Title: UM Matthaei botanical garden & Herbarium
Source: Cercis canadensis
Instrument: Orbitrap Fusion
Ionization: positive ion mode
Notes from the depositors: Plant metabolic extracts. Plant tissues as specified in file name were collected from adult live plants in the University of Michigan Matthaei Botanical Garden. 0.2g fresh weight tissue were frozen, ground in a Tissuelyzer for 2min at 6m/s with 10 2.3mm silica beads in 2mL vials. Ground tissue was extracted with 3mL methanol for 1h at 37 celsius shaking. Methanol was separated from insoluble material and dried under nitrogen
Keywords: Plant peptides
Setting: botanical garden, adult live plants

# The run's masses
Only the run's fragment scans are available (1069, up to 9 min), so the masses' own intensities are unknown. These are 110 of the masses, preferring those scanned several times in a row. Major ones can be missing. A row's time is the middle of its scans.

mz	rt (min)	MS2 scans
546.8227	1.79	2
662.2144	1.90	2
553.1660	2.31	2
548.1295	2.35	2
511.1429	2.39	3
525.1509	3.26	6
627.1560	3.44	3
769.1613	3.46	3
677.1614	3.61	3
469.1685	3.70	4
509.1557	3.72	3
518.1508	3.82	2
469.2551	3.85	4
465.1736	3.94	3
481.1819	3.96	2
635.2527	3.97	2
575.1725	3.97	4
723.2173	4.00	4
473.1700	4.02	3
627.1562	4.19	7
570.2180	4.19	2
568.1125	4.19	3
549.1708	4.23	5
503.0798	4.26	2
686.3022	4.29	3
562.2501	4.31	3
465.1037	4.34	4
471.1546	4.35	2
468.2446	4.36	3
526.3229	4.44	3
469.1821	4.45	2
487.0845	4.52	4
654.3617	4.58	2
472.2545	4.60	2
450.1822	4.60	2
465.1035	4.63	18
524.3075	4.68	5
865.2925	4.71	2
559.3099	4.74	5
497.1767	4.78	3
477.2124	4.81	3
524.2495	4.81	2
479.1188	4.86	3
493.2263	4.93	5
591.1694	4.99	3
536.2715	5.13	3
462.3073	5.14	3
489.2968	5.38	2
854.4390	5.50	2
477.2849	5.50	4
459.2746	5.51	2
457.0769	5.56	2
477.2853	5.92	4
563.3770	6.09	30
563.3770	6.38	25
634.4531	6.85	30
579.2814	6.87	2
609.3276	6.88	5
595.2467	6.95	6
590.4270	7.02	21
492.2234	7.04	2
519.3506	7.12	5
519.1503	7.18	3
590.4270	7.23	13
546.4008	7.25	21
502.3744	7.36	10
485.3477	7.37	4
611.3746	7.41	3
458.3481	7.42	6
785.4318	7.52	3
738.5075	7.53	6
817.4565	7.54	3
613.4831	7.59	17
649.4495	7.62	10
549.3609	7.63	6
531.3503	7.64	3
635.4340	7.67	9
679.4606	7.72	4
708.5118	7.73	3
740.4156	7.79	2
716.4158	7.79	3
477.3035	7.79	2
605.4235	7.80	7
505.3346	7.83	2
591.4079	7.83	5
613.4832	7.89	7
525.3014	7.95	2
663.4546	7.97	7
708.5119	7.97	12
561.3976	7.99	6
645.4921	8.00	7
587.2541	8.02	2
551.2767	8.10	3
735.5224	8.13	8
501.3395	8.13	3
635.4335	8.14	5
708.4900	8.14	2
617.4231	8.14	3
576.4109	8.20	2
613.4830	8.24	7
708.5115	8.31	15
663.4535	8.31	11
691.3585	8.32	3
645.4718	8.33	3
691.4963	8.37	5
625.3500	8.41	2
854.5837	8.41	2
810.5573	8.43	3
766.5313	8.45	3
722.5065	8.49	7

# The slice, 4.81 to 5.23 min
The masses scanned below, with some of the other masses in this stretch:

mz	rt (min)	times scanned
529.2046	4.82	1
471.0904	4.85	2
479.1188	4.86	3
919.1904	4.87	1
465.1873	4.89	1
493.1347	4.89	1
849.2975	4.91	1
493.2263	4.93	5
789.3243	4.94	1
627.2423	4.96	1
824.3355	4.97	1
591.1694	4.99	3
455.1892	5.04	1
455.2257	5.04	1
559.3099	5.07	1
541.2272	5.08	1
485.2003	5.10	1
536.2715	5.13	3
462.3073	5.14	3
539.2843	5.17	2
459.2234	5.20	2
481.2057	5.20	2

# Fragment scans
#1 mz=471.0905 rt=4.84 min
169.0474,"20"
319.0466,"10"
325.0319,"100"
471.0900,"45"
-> Neutral formula C21H20O11 ([M+Na]+); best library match quercitrin, SMILES CC1OC(Oc2c(-c3ccc(O)c(O)c3)oc3cc(O)cc(O)c3c2=O)C(O)C(O)C1O. Regioisomers cannot be ruled out by MS2. Belongs to Flavonoids.
Fragment ions:
471.0900: C21H20NaO11+ (precursor)
325.0319: C15H10NaO7+
169.0474: C6H10NaO4+

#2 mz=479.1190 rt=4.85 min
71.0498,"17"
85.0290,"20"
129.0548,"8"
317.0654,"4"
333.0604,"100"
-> Composition C22H23O12+; not identified further. Estimated probability 1.00. Likely class: Flavonoids.
Fragment ions:
333.0604: C16H13O8+
317.0654: C16H13O7+
129.0548: C6H9O3+
85.0290: C4H5O2+
71.0498: C4H7O+

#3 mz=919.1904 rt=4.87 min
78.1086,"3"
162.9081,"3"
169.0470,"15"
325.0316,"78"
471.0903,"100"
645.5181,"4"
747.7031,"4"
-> Elutes with scan 1, and together they fit one molecule, C21H20O11, as [M+Na]+ there and [2M+Na]+ here. So this ion is probably C42H40NaO22+.
Fragment ions:
471.0903: C21H20NaO11+
325.0316: C15H10NaO7+
169.0470: C6H10NaO4+

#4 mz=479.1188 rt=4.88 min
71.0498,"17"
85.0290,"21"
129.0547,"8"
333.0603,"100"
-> Composition C22H23O12+; not identified further. Estimated probability 1.00. Likely class: Flavonoids.
Fragment ions:
333.0603: C16H13O8+
129.0547: C6H9O3+
85.0290: C4H5O2+
71.0498: C4H7O+

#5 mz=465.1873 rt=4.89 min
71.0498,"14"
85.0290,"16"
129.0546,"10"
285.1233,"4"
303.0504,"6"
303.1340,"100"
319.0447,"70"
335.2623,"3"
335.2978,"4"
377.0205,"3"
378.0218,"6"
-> Ion C22H29N2O9+, likely [M+H]+ of C22H28N2O9; structure open. Estimated probability 0.71.
Fragment ions:
319.0447: C15H11O8+
303.1340: C16H19N2O4+
303.0504: C15H11O7+
129.0546: C6H9O3+
85.0290: C4H5O2+
71.0498: C4H7O+

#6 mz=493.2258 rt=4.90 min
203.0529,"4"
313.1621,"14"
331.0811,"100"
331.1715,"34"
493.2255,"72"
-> Mass differences fit C6H12O6 to 313.1621. Ranked ion formulas (unconfirmed): C26H37O7S+, score 0.73. If right, neutral C26H36O7S, [M+H]+. If C26H37O7S+: fragments: 331.1715 C23H23O2+, 331.0811 C17H15O7+, 313.1621 C20H25OS+.

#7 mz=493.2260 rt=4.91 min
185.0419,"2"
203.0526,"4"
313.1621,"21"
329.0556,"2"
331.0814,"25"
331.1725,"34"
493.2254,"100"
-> Ion C20H38NaO12+, likely [M+Na]+ of C20H38O12; structure open. Estimated probability 0.92.
Fragment ions:
493.2254: C20H38NaO12+ (precursor)
331.1725: C14H28NaO7+
313.1621: C14H26NaO6+
203.0526: C6H12NaO6+
185.0419: C6H10NaO5+

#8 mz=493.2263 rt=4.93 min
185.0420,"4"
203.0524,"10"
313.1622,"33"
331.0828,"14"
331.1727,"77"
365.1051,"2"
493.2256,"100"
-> Ion C20H38NaO12+, likely [M+Na]+ of C20H38O12; structure open. Estimated probability 0.92.
Fragment ions:
493.2256: C20H38NaO12+ (precursor)
331.1727: C14H28NaO7+
313.1622: C14H26NaO6+
203.0524: C6H12NaO6+
185.0420: C6H10NaO5+

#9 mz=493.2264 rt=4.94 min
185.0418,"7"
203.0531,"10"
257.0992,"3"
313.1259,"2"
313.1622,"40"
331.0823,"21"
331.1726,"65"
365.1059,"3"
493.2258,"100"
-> Ion C20H38NaO12+, likely [M+Na]+ of C20H38O12; structure open. Estimated probability 0.92.
Fragment ions:
493.2258: C20H38NaO12+ (precursor)
365.1059: C12H22NaO11+
331.1726: C14H28NaO7+
313.1622: C14H26NaO6+
257.0992: C10H18NaO6+
203.0531: C6H12NaO6+
185.0418: C6H10NaO5+

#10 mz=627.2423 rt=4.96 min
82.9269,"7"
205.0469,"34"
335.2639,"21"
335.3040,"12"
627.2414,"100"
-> Ion formula probably C31H40NaO12+. A better scan would help confirm this.

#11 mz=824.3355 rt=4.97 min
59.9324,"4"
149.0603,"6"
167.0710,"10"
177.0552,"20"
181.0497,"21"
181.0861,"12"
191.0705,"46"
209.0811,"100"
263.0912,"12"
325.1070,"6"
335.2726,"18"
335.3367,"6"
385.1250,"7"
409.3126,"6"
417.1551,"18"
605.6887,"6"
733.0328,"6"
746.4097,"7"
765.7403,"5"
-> Ion C39H54NO18+, likely [M+NH4]+ of C39H50O18; structure open. Estimated probability 0.95. Likely class: Lignan glycosides.
Candidates for C39H50O18 [M+NH4]+, with the chance of each:
COc1cc(C2OCC3C(c4cc(OC)c(OC(CO)C(O)c5cc(OC)c(OC6OC(CO)C(O)C(O)C6O)c(OC)c5)c(OC)c4)OCC23)cc(OC)c1O: 9%
COc1cc(C(O)C(CO)Oc2c(OC)cc(C3OCC4C(c5cc(OC)c(OC6OC(CO)C(O)C(O)C6O)c(OC)c5)OCC34)cc2OC)cc(OC)c1O: 7%
not listed: 84%
Fragment ions:
417.1551: C22H25O8+
409.3126: C28H41O2+
385.1250: C28H17O2+
335.2726: C25H35+
325.1070: C19H17O5+
263.0912: C14H15O5+
209.0811: C11H13O4+
191.0705: C11H11O3+
181.0861: C10H13O3+
181.0497: C9H9O4+
177.0552: C10H9O3+
167.0710: C9H11O3+
149.0603: C9H9O2+

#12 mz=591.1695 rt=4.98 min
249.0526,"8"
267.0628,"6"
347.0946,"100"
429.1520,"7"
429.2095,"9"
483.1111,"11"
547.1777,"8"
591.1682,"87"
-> Ion C26H32NaO14+, likely [M+Na]+ of C26H32O14; structure open. Estimated probability 0.95.
Candidates for C26H32O14 [M+Na]+, with the chance of each:
O=C(OCc1ccccc1)c1c(O)cccc1OC1OC(COC2OC(CO)C(O)C(O)C2O)C(O)C(O)C1O (in silico): 13%
not listed: 87%
Fragment ions:
591.1682: C26H32NaO14+ (precursor)
547.1777: C25H32NaO12+
483.1111: C19H24NaO13+
429.1520: C21H26NaO8+
347.0946: C12H20NaO10+
267.0628: C14H12NaO4+
249.0526: C14H10NaO3+

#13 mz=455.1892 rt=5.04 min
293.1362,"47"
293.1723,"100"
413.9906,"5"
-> Ion formula probably C20H32NaO10+. Estimated probability 0.65.
Fragment ions:
293.1723: C15H26NaO4+
293.1362: C14H22NaO5+

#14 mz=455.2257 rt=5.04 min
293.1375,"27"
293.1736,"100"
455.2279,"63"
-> Ion formula probably C21H36NaO9+. A better scan would help confirm this. Estimated probability 0.79.
Fragment ions:
455.2279: C21H36NaO9+ (precursor)
293.1736: C15H26NaO4+
293.1375: C14H22NaO5+

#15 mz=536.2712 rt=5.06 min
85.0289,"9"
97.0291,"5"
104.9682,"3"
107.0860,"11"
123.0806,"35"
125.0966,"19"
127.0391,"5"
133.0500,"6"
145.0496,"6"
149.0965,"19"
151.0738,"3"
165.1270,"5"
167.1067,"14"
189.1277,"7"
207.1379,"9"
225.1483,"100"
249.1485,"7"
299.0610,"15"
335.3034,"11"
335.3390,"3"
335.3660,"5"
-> Ion C24H42NO12+, likely [M+NH4]+ of C24H38O12; structure open. Estimated probability 0.96.
Candidates for C24H38O12 [M+NH4]+, with the chance of each:
CC(=O)C=CC12OC1(C)CC(OC1OC(COC3OCC(O)(CO)C3O)C(O)C(O)C1O)CC2(C)C: 23%
CC(=O)C=CC12OC(CC1(C)C)CC2(C)OC1OC(COC2OCC(O)(CO)C2O)C(O)C(O)C1O (in silico): 3%
not listed: 74%
Fragment ions:
299.0610: C9H15O11+
249.1485: C15H21O3+
225.1483: C13H21O3+
207.1379: C13H19O2+
189.1277: C13H17O+
167.1067: C10H15O2+
165.1270: C11H17O+
149.0965: C10H13O+
145.0496: C6H9O4+
133.0500: C5H9O4+
127.0391: C6H7O3+
125.0966: C8H13O+
123.0806: C8H11O+
107.0860: C8H11+
97.0291: C5H5O2+
85.0289: C4H5O2+

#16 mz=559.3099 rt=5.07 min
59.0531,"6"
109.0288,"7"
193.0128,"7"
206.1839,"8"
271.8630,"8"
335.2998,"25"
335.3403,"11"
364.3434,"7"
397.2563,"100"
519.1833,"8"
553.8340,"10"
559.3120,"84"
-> Ion formula probably C26H48NaO11+. A better scan would help confirm this. Estimated probability 0.69.
Fragment ions:
559.3120: C26H48NaO11+ (precursor)
397.2563: C20H38NaO6+
193.0128: C9H5O5+
109.0288: C6H5O2+

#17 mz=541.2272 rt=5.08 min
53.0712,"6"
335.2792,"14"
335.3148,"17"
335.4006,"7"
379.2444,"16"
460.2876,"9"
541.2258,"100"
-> Elutes with scan 15, and together they fit one molecule, C24H38O12, as [M+NH4]+ there and [M+Na]+ here. So this ion is probably C24H38NaO12+.

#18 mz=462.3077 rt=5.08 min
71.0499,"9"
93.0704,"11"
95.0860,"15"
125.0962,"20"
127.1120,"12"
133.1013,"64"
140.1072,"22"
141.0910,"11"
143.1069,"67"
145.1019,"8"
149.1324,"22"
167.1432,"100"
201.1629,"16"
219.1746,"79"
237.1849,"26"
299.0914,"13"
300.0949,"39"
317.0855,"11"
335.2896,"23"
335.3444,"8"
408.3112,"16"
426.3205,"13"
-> Ion formula probably C23H44NO8+. Estimated probability 0.81.
Fragment ions:
237.1849: C15H25O2+
219.1746: C15H23O+
167.1432: C11H19O+
149.1324: C11H17+
145.1019: C11H13+
143.1069: C8H15O2+
141.0910: C8H13O2+
133.1013: C10H13+
127.1120: C8H15O+
125.0962: C8H13O+
95.0860: C7H11+
93.0704: C7H9+
71.0499: C4H7O+

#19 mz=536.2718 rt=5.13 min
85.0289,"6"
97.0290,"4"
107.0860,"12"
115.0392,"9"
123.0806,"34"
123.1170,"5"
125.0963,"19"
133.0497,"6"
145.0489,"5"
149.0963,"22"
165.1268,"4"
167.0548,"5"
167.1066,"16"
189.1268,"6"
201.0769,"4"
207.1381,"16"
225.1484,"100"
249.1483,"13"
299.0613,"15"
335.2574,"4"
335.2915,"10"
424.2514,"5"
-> Ion C24H42NO12+, likely [M+NH4]+ of C24H38O12; structure open. Estimated probability 0.96.
Candidates for C24H38O12 [M+NH4]+, with the chance of each:
CC(=O)C=CC12OC1(C)CC(OC1OC(COC3OCC(O)(CO)C3O)C(O)C(O)C1O)CC2(C)C: 23%
CC(=O)C=CC12OC(CC1(C)C)CC2(C)OC1OC(COC2OCC(O)(CO)C2O)C(O)C(O)C1O (in silico): 3%
not listed: 74%
Fragment ions:
299.0613: C9H15O11+
249.1483: C15H21O3+
225.1484: C13H21O3+
207.1381: C13H19O2+
189.1268: C13H17O+
167.1066: C10H15O2+
167.0548: C5H11O6+
165.1268: C11H17O+
149.0963: C10H13O+
133.0497: C5H9O4+
125.0963: C8H13O+
123.1170: C9H15+
123.0806: C8H11O+
115.0392: C5H7O3+
107.0860: C8H11+
97.0290: C5H5O2+
85.0289: C4H5O2+

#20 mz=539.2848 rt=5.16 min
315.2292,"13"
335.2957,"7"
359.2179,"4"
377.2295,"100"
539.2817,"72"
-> Ion C26H44NaO10+, likely [M+Na]+ of C26H44O10; structure open. Estimated probability 0.97.
Fragment ions:
539.2817: C26H44NaO10+ (precursor)
377.2295: C20H34NaO5+
335.2957: C22H39O2+
315.2292: C19H32NaO2+

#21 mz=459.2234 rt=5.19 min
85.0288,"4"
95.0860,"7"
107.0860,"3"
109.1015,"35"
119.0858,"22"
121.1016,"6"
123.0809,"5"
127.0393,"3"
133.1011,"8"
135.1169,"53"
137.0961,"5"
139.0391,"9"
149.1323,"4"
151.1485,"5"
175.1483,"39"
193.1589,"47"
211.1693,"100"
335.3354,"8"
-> [M+H]+ of C22H34O10; a weak lead is CC1=CC(=O)CC(C)(C)C1CCC(C)OC1OC(COC(=O)CC(=O)O)C(O)C(O)C1O or something close to it. Estimated probability 0.69. Likely class: Fatty Acyls.
Fragment ions:
211.1693: C13H23O2+
193.1589: C13H21O+
175.1483: C13H19+
151.1485: C11H19+
149.1323: C11H17+
139.0391: C7H7O3+
137.0961: C9H13O+
135.1169: C10H15+
133.1011: C10H13+
123.0809: C8H11O+
121.1016: C9H13+
119.0858: C9H11+
109.1015: C8H13+
95.0860: C7H11+
85.0288: C4H5O2+

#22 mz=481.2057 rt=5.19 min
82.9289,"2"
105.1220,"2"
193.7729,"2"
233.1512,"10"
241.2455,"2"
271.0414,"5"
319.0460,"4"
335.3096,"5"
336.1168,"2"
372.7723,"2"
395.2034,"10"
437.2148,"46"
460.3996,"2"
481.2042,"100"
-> Comes out with scan 21, and the two masses fit one molecule, C22H34O10, as [M+H]+ there and [M+Na]+ here. That would make the ion C22H34NaO10+.
Candidates for C22H34O10 [M+Na]+, with the chance of each:
CC1=CC(=O)CC(C)(C)C1CCC(C)OC1OC(COC(=O)CC(=O)O)C(O)C(O)C1O: 15%
not listed: 85%
Fragment ions:
481.2042: C22H34NaO10+ (precursor)
437.2148: C21H34NaO8+
395.2034: C19H32NaO7+
233.1512: C13H22NaO2+

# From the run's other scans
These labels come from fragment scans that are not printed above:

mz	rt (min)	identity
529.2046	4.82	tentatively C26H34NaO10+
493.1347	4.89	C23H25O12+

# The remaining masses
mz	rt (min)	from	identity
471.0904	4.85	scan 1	putatively quercitrin or an isomer, C21H20O11 [M+Na]+
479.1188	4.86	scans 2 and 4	C22H23O12+
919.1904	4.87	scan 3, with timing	probably [2M+Na]+ of the molecule that gives 471.0904 (putatively quercitrin or an isomer)
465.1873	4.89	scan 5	probably C22H28N2O9 [M+H]+
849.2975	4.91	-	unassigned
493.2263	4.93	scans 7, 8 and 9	probably C20H38O12 [M+Na]+
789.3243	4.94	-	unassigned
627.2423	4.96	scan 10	tentatively C31H40NaO12+
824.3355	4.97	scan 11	probably C39H50O18 [M+NH4]+
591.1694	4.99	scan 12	probably C26H32O14 [M+Na]+
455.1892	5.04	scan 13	tentatively C20H32NaO10+
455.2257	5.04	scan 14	tentatively C21H36NaO9+
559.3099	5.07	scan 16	tentatively C26H48NaO11+
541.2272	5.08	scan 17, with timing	probably [M+Na]+ of the molecule that gives 536.2715 (C24H38O12)
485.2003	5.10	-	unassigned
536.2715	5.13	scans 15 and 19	probably C24H38O12 [M+NH4]+
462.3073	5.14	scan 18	tentatively C23H44NO8+
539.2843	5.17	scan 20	probably C26H44O10 [M+Na]+
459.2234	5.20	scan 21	tentatively CC1=CC(=O)CC(C)(C)C1CCC(C)OC1OC(COC(=O)CC(=O)O)C(O)C(O)C1O or an isomer, C22H34O10 [M+H]+
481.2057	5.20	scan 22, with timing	probably [M+Na]+ of the molecule that gives 459.2234 (C22H34O10)

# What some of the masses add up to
- At 4.85 min, 2 masses probably come from one molecule, putatively quercitrin or an isomer (C21H20O11): 471.0904 [M+Na]+ and 919.1904 [2M+Na]+.
- At 5.13 min, 2 masses probably come from one molecule, C24H38O12: 536.2715 [M+NH4]+ and 541.2272 [M+Na]+.
- At 5.20 min, 2 masses probably come from one molecule, tentatively CC1=CC(=O)CC(C)(C)C1CCC(C)OC1OC(COC(=O)CC(=O)O)C(O)C(O)C1O or an isomer (C22H34O10): 459.2234 [M+H]+ and 481.2057 [M+Na]+.